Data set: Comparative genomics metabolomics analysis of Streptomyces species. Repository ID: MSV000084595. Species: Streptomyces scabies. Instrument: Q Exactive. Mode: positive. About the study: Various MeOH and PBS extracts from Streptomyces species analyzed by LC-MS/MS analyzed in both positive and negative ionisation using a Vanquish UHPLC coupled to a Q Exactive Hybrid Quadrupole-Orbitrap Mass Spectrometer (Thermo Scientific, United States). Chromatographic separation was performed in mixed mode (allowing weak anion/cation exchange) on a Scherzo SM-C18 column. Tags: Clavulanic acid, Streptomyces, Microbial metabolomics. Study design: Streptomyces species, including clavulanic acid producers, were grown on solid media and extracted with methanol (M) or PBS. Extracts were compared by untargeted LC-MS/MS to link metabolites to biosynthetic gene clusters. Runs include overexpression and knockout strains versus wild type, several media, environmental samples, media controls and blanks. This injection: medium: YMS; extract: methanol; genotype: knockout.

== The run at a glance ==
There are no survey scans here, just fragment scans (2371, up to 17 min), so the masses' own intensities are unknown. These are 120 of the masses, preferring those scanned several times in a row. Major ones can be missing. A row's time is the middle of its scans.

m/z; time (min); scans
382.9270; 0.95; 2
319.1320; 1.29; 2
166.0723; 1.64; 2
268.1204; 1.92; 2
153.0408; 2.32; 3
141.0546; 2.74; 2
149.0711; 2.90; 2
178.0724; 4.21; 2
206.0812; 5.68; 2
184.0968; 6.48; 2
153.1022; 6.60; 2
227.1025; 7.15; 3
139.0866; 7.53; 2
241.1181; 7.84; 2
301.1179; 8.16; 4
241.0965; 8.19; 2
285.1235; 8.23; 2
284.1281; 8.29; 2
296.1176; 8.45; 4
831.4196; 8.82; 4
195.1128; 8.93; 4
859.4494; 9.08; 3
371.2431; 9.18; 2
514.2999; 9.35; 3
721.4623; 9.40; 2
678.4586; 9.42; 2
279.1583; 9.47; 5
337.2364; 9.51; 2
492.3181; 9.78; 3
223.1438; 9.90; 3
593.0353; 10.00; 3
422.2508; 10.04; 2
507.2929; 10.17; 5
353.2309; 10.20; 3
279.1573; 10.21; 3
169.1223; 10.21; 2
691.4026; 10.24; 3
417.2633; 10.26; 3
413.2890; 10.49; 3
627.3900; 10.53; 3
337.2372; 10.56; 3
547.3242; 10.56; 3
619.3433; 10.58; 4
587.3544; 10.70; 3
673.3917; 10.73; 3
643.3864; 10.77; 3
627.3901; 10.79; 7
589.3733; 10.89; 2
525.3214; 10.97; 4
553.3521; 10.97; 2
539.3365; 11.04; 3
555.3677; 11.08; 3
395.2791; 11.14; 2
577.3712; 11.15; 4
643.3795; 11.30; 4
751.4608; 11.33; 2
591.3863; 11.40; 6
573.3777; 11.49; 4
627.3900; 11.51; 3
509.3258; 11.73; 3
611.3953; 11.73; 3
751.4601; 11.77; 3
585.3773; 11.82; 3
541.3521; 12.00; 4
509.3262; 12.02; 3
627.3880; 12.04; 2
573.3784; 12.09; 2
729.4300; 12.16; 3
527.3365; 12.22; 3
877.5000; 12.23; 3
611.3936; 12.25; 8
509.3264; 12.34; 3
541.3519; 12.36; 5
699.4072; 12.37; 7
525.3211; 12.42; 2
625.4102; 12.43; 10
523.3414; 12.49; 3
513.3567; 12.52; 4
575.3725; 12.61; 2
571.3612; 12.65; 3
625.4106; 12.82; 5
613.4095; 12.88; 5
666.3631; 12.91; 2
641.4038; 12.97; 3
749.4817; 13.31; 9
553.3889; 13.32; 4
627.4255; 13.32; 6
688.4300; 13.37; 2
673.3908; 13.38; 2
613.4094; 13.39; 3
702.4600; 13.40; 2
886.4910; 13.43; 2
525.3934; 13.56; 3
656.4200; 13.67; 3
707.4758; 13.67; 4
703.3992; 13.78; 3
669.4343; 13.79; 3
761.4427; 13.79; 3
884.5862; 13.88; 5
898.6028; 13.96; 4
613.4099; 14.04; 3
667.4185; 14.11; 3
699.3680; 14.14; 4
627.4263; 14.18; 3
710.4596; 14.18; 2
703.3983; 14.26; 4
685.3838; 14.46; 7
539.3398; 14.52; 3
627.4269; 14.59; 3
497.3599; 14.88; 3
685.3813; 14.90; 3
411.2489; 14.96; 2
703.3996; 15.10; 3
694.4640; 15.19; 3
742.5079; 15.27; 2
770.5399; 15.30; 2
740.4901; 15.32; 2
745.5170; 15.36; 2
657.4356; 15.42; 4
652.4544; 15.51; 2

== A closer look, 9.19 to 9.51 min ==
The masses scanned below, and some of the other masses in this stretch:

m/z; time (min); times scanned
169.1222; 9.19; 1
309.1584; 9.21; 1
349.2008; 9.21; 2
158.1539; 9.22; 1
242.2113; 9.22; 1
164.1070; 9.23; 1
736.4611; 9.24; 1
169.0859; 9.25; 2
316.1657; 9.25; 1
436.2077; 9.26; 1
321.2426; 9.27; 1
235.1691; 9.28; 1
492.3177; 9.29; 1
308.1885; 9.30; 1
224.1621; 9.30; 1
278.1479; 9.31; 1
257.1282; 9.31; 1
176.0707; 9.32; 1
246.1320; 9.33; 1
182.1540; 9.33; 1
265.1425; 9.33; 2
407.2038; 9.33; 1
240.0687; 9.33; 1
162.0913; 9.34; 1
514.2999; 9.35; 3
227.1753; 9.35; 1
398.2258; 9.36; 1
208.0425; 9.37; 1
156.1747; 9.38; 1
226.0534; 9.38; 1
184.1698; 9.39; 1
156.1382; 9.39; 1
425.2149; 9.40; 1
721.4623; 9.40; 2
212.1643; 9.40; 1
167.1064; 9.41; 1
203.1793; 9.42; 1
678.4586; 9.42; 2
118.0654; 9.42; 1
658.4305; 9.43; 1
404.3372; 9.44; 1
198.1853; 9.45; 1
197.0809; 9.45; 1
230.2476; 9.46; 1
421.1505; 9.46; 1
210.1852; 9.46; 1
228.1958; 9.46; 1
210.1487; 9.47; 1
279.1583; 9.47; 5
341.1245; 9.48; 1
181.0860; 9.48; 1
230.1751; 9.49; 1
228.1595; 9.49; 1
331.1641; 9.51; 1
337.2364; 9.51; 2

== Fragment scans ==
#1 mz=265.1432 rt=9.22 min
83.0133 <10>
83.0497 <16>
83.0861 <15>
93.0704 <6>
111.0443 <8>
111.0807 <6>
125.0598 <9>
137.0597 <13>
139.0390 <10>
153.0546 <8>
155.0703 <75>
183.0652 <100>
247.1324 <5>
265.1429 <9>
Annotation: The ion is C15H21O4+. Estimated probability 1.00. Likely class: Pyrans.
Peak assignments:
  265.1429 = precursor
  247.1324 = C15H19O3+
  183.0652 = C9H11O4+
  155.0703 = C8H11O3+
  153.0546 = C8H9O3+
  139.0390 = C7H7O3+
  137.0597 = C8H9O2+
  125.0598 = C7H9O2+
  111.0807 = C7H11O+
  111.0443 = C6H7O2+
  93.0704 = C7H9+
  83.0861 = C6H11+
  83.0497 = C5H7O+
  83.0133 = C4H3O2+

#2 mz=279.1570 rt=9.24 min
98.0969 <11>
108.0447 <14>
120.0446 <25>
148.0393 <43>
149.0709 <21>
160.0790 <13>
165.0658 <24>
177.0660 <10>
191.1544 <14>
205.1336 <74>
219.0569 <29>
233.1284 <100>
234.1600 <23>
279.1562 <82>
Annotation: Best ion formula, uncertain: C14H24NaO4+. This scan alone may not settle the call. Much of the strong signal is not assigned to this ion.

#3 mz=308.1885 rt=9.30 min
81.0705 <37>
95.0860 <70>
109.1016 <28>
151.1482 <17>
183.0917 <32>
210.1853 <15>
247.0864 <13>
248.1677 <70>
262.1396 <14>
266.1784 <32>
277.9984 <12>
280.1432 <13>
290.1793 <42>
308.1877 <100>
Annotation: Mass differences fit H2O to 290.1793, C2H2O to 266.1784, C2H4O2 to 248.1677. Ranked ion formulas (unconfirmed): C14H30NO4S+ 0.85. If right, neutral C14H29NO4S, [M+H]+. If C14H30NO4S+: fragments: 290.1793 C14H28NO3S+, 266.1784 C12H28NO3S+, 248.1677 C12H26NO2S+, 210.1853 C13H24NO+, 151.1482 C11H19+, 109.1016 C8H13+, 95.0860 C7H11+, 81.0705 C6H9+. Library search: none.

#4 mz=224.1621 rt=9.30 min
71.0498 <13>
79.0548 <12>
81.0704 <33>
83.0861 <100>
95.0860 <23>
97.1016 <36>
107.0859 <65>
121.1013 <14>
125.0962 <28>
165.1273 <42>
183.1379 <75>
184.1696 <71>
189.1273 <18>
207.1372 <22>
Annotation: The ion is C11H23NNaO2+. This ion alone may not settle the call. Estimated probability 0.95.
Peak assignments:
  184.1696 = C11H22NO+
  183.1379 = C11H19O2+
  165.1273 = C11H17O+
  125.0962 = C8H13O+
  121.1013 = C9H13+
  107.0859 = C8H11+
  97.1016 = C7H13+
  95.0860 = C7H11+
  83.0861 = C6H11+
  81.0704 = C6H9+
  79.0548 = C6H7+
  71.0498 = C4H7O+

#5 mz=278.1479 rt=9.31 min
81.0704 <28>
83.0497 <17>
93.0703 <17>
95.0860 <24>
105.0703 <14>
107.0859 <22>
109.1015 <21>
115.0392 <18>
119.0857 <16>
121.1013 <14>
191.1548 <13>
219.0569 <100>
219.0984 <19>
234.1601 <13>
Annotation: Small ions: 121.1013 C9H13+, 119.0857 C9H11+, 115.0392 C5H7O3+, 109.1015 C8H13+, 107.0859 C8H11+, 105.0703 C8H9+, 95.0860 C7H11+, 93.0703 C7H9+, 83.0497 C5H7O+, 81.0704 C6H9+. Formula: undetermined. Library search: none.

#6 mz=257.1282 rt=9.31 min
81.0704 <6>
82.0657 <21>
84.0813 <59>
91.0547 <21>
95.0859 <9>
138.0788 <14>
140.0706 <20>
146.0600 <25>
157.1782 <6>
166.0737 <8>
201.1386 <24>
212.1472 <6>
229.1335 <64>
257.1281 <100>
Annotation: The ion is C15H17N2O2+. Estimated probability 0.99.
Peak assignments:
  257.1281 = precursor
  229.1335 = C14H17N2O+
  201.1386 = C13H17N2+
  166.0737 = C8H10N2O2+•
  146.0600 = C9H8NO+
  140.0706 = C7H10NO2+
  138.0788 = C7H10N2O+•
  95.0859 = C7H11+
  91.0547 = C7H7+
  84.0813 = C5H10N+
  82.0657 = C5H8N+
  81.0704 = C6H9+

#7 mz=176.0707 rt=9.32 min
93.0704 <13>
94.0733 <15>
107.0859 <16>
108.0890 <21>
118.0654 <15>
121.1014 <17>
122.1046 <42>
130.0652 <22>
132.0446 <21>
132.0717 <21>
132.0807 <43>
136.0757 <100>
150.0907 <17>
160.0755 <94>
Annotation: Likely formula C10H9NO2 ([M+H]+, ion C10H10NO2+).

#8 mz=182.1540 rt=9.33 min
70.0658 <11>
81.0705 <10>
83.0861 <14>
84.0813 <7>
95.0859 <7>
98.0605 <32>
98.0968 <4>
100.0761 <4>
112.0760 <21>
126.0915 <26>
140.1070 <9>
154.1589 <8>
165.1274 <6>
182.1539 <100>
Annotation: The ion is C11H20NO+. Estimated probability 0.99.
Peak assignments:
  182.1539 = precursor
  165.1274 = C11H17O+
  154.1589 = C10H20N+
  140.1070 = C8H14NO+
  126.0915 = C7H12NO+
  112.0760 = C6H10NO+
  100.0761 = C5H10NO+
  98.0968 = C6H12N+
  98.0605 = C5H8NO+
  95.0859 = C7H11+
  84.0813 = C5H10N+
  83.0861 = C6H11+
  81.0705 = C6H9+
  70.0658 = C4H8N+

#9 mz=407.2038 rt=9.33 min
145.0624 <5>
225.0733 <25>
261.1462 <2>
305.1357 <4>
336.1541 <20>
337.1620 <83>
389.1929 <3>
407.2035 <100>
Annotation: Best ion formula, uncertain: C20H32NaO7+. Estimated probability 0.83.
Peak assignments:
  407.2035 = precursor
  337.1620 = C16H26NaO6+
  336.1541 = C16H25NaO6+•
  305.1357 = C15H22NaO5+
  225.0733 = C9H14NaO5+
  145.0624 = C8H10NaO+

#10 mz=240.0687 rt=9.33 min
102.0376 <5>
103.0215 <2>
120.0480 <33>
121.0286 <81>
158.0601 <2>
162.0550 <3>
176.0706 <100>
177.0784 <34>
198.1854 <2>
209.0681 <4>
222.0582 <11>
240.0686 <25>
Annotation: Likely formula C11H13NO3S ([M+H]+, ion C11H14NO3S+). Estimated probability 0.75.
Peak assignments:
  240.0686 = precursor
  222.0582 = C11H12NO2S+
  177.0784 = C10H11NO2+•
  176.0706 = C10H10NO2+
  121.0286 = C7H5O2+
  120.0480 = C4H10NOS+
  102.0376 = C4H8NS+

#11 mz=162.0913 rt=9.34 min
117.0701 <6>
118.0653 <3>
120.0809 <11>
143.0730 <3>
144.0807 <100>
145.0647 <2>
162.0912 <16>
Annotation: Likely formula C10H11NO ([M+H]+, ion C10H12NO+). Estimated probability 0.97. Likely class: Indoles and derivatives.
Possible structures for C10H11NO [M+H]+ (probability):
  0.32 Indole-3-ethanol, OCCc1c[nH]c2ccccc12
  0.03 2-(2H-isoindol-5-yl)ethanol, OCCc1ccc2c[nH]cc2c1
  0.65 something else
Peak assignments:
  162.0912 = precursor
  144.0807 = C10H10N+
  120.0809 = C8H10N+
  117.0701 = C9H9+

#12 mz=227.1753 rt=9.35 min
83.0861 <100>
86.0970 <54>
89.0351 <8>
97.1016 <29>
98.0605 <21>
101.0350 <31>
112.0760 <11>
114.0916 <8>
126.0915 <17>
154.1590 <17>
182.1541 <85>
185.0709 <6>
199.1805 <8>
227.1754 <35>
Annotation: Likely formula C12H22N2O2 ([M+H]+, ion C12H23N2O2+). Estimated probability 0.94. Likely class: Carboxylic acids and derivatives.
Possible structures for C12H22N2O2 [M+H]+ (probability):
  0.08 1,4-diazacyclotetradecane-2,3-dione, O=C1NCCCCCCCCCCNC1=O
  0.04 CCCCCC=CCCCNC(=O)C(N)=O (in silico)
  0.88 something else
Peak assignments:
  227.1754 = precursor
  199.1805 = C11H23N2O+
  182.1541 = C11H20NO+
  154.1590 = C10H20N+
  126.0915 = C7H12NO+
  114.0916 = C6H12NO+
  112.0760 = C6H10NO+
  101.0350 = C3H5N2O2+
  98.0605 = C5H8NO+
  97.1016 = C7H13+
  89.0351 = C2H5N2O2+
  86.0970 = C5H12N+
  83.0861 = C6H11+

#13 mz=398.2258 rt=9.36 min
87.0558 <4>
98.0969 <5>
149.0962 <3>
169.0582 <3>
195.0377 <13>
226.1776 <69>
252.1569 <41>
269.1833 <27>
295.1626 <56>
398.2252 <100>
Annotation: Mass differences fit C5H7NO3 to 269.1833. Small ions: 98.0969 C6H12N+, 87.0558 C3H7N2O+. Formula: undetermined. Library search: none.

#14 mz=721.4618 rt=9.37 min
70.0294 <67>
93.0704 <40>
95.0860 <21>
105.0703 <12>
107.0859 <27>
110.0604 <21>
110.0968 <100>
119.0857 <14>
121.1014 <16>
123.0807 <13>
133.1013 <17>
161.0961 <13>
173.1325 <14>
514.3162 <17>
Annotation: Small ions: 173.1325 C13H17+, 161.0961 C11H13O+, 133.1013 C10H13+, 123.0807 C8H11O+, 121.1014 C9H13+, 119.0857 C9H11+, 110.0968 C7H12N+, 110.0604 C6H8NO+, 107.0859 C8H11+, 105.0703 C8H9+, 95.0860 C7H11+, 93.0704 C7H9+. Formula: undetermined. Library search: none.

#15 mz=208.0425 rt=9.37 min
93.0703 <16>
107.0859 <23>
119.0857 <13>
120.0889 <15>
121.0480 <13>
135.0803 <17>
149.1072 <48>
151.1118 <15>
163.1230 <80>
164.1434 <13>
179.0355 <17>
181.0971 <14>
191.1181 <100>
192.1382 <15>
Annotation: Best ion formula, uncertain: C10H10NO2S+. This scan alone may not settle the call. Much of the strong signal is not assigned to this ion.

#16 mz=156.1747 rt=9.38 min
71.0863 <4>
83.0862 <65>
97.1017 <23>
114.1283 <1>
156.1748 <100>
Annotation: The ion is C10H22N+. Estimated probability 1.00.
Peak assignments:
  156.1748 = precursor
  97.1017 = C7H13+
  83.0862 = C6H11+
  71.0863 = C5H11+

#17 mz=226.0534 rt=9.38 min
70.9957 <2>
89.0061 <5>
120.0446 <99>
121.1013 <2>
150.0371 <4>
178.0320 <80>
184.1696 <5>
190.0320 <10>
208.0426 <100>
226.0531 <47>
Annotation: Likely formula C10H11NO3S ([M+H]+, ion C10H12NO3S+). Estimated probability 0.96.
Possible structures for C10H11NO3S [M+H]+ (probability):
  0.05 OCC1N=C(c2ccccc2O)SC1O (in silico)
  0.04 Oc1ccccc1C1=NC(C(O)O)CS1 (in silico)
  0.03 OCC1(O)CSC(c2ccccc2O)=N1 (in silico)
  0.88 something else
Peak assignments:
  226.0531 = precursor
  208.0426 = C10H10NO2S+
  190.0320 = C10H8NOS+
  178.0320 = C9H8NOS+
  150.0371 = C8H8NS+
  120.0446 = C7H6NO+
  89.0061 = C3H5OS+

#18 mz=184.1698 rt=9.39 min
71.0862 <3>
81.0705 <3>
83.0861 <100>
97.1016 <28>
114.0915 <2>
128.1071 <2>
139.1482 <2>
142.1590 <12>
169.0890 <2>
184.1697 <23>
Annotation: The ion is C11H22NO+. Estimated probability 1.00.
Peak assignments:
  184.1697 = precursor
  142.1590 = C9H20N+
  97.1016 = C7H13+
  83.0861 = C6H11+

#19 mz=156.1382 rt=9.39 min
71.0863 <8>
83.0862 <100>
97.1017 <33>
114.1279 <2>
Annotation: The ion is C9H18NO+. Estimated probability 0.99.
Peak assignments:
  97.1017 = C7H13+
  83.0862 = C6H11+
  71.0863 = C5H11+

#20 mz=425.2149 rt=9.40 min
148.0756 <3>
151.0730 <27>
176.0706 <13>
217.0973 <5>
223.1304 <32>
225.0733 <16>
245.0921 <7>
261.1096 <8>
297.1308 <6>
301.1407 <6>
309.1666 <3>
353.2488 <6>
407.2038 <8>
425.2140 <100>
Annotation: Best ion formula, uncertain: C20H34NaO8+. This ion alone may not settle the call. Estimated probability 0.75.
Peak assignments:
  425.2140 = precursor
  407.2038 = C20H32NaO7+
  297.1308 = C13H22NaO6+
  261.1096 = C13H18NaO4+
  225.0733 = C9H14NaO5+
  223.1304 = C11H20NaO3+
  151.0730 = C7H12NaO2+

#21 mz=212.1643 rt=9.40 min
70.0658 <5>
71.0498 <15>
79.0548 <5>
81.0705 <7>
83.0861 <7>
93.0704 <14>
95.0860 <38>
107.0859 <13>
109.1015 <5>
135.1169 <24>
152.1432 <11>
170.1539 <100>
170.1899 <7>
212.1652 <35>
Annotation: The ion is C12H22NO2+. Estimated probability 1.00.
Peak assignments:
  212.1652 = precursor
  170.1539 = C10H20NO+
  152.1432 = C10H18N+
  135.1169 = C10H15+
  109.1015 = C8H13+
  107.0859 = C8H11+
  95.0860 = C7H11+
  93.0704 = C7H9+
  83.0861 = C6H11+
  81.0705 = C6H9+
  79.0548 = C6H7+
  71.0498 = C4H7O+
  70.0658 = C4H8N+

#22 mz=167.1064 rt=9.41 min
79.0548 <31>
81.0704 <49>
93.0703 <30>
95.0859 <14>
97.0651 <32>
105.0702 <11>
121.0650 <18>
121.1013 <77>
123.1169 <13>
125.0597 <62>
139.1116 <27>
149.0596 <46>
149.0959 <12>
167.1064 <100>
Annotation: Likely formula C10H14O2 ([M+H]+, ion C10H15O2+). Estimated probability 0.76.
Peak assignments:
  167.1064 = precursor
  149.0959 = C10H13O+
  139.1116 = C9H15O+
  125.0597 = C7H9O2+
  123.1169 = C9H15+
  121.1013 = C9H13+
  121.0650 = C8H9O+
  105.0702 = C8H9+
  97.0651 = C6H9O+
  95.0859 = C7H11+
  93.0703 = C7H9+
  81.0704 = C6H9+
  79.0548 = C6H7+

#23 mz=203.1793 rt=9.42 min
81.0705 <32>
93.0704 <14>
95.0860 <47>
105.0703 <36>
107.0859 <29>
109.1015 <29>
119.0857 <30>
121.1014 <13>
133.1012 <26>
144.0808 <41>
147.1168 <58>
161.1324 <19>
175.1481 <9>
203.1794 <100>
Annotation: The ion is C15H23+. Estimated probability 1.00.
Peak assignments:
  203.1794 = precursor
  175.1481 = C13H19+
  161.1324 = C12H17+
  147.1168 = C11H15+
  133.1012 = C10H13+
  121.1014 = C9H13+
  119.0857 = C9H11+
  109.1015 = C8H13+
  107.0859 = C8H11+
  105.0703 = C8H9+
  95.0860 = C7H11+
  93.0704 = C7H9+
  81.0705 = C6H9+

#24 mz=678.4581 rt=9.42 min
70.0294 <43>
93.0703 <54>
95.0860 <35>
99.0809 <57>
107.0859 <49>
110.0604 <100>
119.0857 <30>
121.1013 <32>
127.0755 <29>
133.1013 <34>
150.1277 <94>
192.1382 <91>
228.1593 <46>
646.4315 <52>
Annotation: Best ion formula, uncertain: C38H64NO9+. Estimated probability 0.74.
Peak assignments:
  646.4315 = C37H60NO8+
  228.1593 = C12H22NO3+
  192.1382 = C12H18NO+
  150.1277 = C10H16N+
  133.1013 = C10H13+
  127.0755 = C7H11O2+
  121.1013 = C9H13+
  119.0857 = C9H11+
  110.0604 = C6H8NO+
  107.0859 = C8H11+
  99.0809 = C6H11O+
  95.0860 = C7H11+
  93.0703 = C7H9+
  70.0294 = C3H4NO+

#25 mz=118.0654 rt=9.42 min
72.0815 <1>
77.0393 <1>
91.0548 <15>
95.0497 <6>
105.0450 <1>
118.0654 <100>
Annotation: The ion is C8H8N+. Estimated probability 1.00.
Peak assignments:
  118.0654 = precursor
  91.0548 = C7H7+
  77.0393 = C6H5+

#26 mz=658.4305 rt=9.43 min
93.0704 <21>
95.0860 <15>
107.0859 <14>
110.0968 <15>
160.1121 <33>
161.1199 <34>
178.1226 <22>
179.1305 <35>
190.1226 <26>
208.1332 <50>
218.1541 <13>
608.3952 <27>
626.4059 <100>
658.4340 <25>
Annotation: Mass differences fit CH4O to 626.4059. Ranked ion formulas (unconfirmed): C38H60NO8+ 0.59. If right, neutral C38H59NO8, [M+H]+. If C38H60NO8+: assigned ions: 626.4059 C37H56NO7+, 608.3952 C37H54NO6+, 218.1541 C14H20NO+, 208.1332 C12H18NO2+, 190.1226 C12H16NO+, 178.1226 C11H16NO+, 160.1121 C11H14N+, 110.0968 C7H12N+, 107.0859 C8H11+, 95.0860 C7H11+, 93.0704 C7H9+. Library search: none.

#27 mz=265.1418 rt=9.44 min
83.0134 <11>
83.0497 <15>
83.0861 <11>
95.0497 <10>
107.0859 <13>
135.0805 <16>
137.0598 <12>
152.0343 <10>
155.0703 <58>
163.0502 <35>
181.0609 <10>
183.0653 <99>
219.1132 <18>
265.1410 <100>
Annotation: Best ion formula, uncertain: C13H22NaO4+. This ion alone may not settle the call.

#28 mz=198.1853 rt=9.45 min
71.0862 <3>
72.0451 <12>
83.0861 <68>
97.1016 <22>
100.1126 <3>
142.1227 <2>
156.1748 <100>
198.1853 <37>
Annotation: Likely formula C12H23NO ([M+H]+, ion C12H24NO+). Estimated probability 0.87.
Peak assignments:
  198.1853 = precursor
  156.1748 = C10H22N+
  97.1016 = C7H13+
  83.0861 = C6H11+
  72.0451 = C3H6NO+

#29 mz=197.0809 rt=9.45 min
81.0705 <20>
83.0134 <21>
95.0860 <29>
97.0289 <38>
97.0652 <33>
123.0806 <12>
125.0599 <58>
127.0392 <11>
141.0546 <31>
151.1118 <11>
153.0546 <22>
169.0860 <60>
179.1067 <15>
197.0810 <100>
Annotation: Level 4: C10H13O4+.
Peak assignments:
  197.0810 = precursor
  169.0860 = C9H13O3+
  153.0546 = C8H9O3+
  141.0546 = C7H9O3+
  127.0392 = C6H7O3+
  125.0599 = C7H9O2+
  123.0806 = C8H11O+
  97.0652 = C6H9O+
  97.0289 = C5H5O2+
  95.0860 = C7H11+
  83.0134 = C4H3O2+
  81.0705 = C6H9+

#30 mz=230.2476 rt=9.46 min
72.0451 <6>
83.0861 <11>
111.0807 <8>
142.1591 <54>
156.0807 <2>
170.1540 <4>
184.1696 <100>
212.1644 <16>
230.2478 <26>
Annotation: Likely formula C14H31NO ([M+H]+, ion C14H32NO+). Much of the strong signal is not assigned to this ion.

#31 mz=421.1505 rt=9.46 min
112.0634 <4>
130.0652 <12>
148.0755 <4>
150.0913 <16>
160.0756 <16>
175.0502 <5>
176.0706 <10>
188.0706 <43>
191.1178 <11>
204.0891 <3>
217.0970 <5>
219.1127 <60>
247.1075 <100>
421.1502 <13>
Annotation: Likely formula C22H20N4O5 ([M+H]+, ion C22H21N4O5+). Estimated probability 0.94. Likely class: Carboxylic acids and derivatives.
Possible structures (probability):
  0.19 CN1C(=O)C(Cc2c[nH]c3cccc([N+](=O)[O-])c23)N(C)C(=O)C1=Cc1cccc(O)c1 as [M+H]+ (in silico)
  0.06 Thaxtomin A, CN1C(=O)C(O)(Cc2cccc(O)c2)N(C)C(=O)C1Cc1c[nH]c2cccc([N+](=O)[O-])c12 as [M+H-H2O]+
  0.75 something else
Peak assignments:
  421.1502 = precursor
  247.1075 = C13H15N2O3+
  219.1127 = C12H15N2O2+
  217.0970 = C12H13N2O2+
  191.1178 = C11H15N2O+
  188.0706 = C11H10NO2+
  176.0706 = C10H10NO2+
  175.0502 = C9H7N2O2+
  160.0756 = C10H10NO+
  150.0913 = C9H12NO+
  130.0652 = C9H8N+

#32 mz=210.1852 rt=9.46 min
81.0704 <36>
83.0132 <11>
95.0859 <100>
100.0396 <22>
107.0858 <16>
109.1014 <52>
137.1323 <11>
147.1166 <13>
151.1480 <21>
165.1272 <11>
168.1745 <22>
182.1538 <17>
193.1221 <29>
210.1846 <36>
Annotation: Likely formula C13H23NO ([M+H]+, ion C13H24NO+). Estimated probability 0.81.
Possible structures for C13H23NO [M+H]+ (probability):
  0.47 N-[(2E,4E)-undeca-2,4-dienyl]acetamide, CCCCCCC=CC=CCNC(C)=O
  0.53 something else
Peak assignments:
  210.1846 = precursor
  182.1538 = C11H20NO+
  168.1745 = C11H22N+
  165.1272 = C11H17O+
  151.1480 = C11H19+
  147.1166 = C11H15+
  137.1323 = C10H17+
  109.1014 = C8H13+
  107.0858 = C8H11+
  95.0859 = C7H11+
  81.0704 = C6H9+

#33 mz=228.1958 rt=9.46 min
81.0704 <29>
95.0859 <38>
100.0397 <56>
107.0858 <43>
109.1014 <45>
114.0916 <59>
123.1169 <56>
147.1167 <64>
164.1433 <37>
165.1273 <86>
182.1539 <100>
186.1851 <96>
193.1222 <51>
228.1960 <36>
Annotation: The ion is C13H26NO2+. Estimated probability 0.97.
Peak assignments:
  228.1960 = precursor
  186.1851 = C11H24NO+
  182.1539 = C11H20NO+
  165.1273 = C11H17O+
  164.1433 = C11H18N+
  147.1167 = C11H15+
  123.1169 = C9H15+
  114.0916 = C6H12NO+
  109.1014 = C8H13+
  107.0858 = C8H11+
  100.0397 = C4H6NO2+
  95.0859 = C7H11+
  81.0704 = C6H9+

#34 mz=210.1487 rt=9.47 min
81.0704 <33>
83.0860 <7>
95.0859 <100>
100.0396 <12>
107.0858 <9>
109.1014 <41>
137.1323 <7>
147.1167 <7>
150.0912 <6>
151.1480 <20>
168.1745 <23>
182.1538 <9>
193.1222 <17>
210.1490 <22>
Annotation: The ion is C12H20NO2+. Estimated probability 1.00.
Peak assignments:
  210.1490 = precursor
  193.1222 = C12H17O2+
  182.1538 = C11H20NO+
  151.1480 = C11H19+
  150.0912 = C9H12NO+
  147.1167 = C11H15+
  137.1323 = C10H17+
  109.1014 = C8H13+
  107.0858 = C8H11+
  100.0396 = C4H6NO2+
  95.0859 = C7H11+
  83.0860 = C6H11+
  81.0704 = C6H9+

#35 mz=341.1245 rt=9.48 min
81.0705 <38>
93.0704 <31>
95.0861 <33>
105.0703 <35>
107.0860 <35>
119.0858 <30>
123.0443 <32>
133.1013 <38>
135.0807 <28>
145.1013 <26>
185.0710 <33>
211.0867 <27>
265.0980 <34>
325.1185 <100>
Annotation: Small ions: 145.1013 C11H13+, 135.0807 C9H11O+, 133.1013 C10H13+, 123.0443 C7H7O2+, 119.0858 C9H11+, 107.0860 C8H11+, 105.0703 C8H9+, 95.0861 C7H11+, 93.0704 C7H9+, 81.0705 C6H9+. Formula: undetermined. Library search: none.

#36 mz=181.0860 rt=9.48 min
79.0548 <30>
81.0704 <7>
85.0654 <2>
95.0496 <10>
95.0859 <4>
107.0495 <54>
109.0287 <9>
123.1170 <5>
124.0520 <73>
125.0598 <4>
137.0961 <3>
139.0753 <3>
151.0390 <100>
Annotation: Likely formula C10H12O3 ([M+H]+, ion C10H13O3+). Estimated probability 0.78.
Peak assignments:
  151.0390 = C8H7O3+
  124.0520 = C7H8O2+•
  109.0287 = C6H5O2+
  107.0495 = C7H7O+
  95.0496 = C6H7O+
  81.0704 = C6H9+
  79.0548 = C6H7+

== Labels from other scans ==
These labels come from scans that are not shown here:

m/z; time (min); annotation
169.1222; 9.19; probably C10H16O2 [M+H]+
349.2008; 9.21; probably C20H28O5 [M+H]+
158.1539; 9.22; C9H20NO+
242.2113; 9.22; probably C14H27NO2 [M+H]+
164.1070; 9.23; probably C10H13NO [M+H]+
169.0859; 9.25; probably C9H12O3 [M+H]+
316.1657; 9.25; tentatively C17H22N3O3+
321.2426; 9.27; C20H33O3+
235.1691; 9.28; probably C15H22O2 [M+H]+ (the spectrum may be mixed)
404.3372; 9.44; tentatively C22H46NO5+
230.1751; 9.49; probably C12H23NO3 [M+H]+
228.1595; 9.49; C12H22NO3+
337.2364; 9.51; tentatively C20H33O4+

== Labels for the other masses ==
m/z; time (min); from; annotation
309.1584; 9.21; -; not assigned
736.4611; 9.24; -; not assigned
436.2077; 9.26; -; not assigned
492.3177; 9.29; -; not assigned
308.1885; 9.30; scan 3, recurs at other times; not assigned (perhaps background, or a peak's tail)
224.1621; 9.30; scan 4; probably C11H23NNaO2+
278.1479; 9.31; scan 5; not assigned
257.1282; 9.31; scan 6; C15H17N2O2+
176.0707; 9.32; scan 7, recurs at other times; probably C10H9NO2 [M+H]+ (perhaps background, or a peak's tail)
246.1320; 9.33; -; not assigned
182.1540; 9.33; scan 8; C11H20NO+
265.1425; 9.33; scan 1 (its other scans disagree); C15H21O4+
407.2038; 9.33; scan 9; tentatively C20H32NaO7+
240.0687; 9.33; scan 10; probably C11H13NO3S [M+H]+
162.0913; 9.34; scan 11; probably C10H11NO [M+H]+
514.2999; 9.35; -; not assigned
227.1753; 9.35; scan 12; probably C12H22N2O2 [M+H]+
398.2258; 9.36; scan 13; not assigned
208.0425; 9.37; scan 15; tentatively C10H10NO2S+ (the spectrum may be mixed)
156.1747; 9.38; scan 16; C10H22N+
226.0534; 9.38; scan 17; probably C10H11NO3S [M+H]+
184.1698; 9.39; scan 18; C11H22NO+
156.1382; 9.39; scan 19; C9H18NO+
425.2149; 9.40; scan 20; tentatively C20H34NaO8+
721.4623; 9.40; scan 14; not assigned
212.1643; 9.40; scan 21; C12H22NO2+
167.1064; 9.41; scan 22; probably C10H14O2 [M+H]+
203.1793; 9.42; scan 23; C15H23+
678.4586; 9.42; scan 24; tentatively C38H64NO9+
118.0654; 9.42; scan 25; C8H8N+
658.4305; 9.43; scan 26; not assigned
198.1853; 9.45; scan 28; probably C12H23NO [M+H]+
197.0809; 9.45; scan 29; C10H13O4+
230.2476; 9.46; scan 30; probably C14H31NO [M+H]+ (the spectrum may be mixed)
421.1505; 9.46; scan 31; probably C22H20N4O5 [M+H]+
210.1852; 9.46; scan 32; probably C13H23NO [M+H]+
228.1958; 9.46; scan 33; C13H26NO2+
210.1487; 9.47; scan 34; C12H20NO2+
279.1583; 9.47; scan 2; tentatively C14H24NaO4+ (the spectrum may be mixed)
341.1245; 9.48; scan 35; not assigned
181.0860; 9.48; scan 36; probably C10H12O3 [M+H]+
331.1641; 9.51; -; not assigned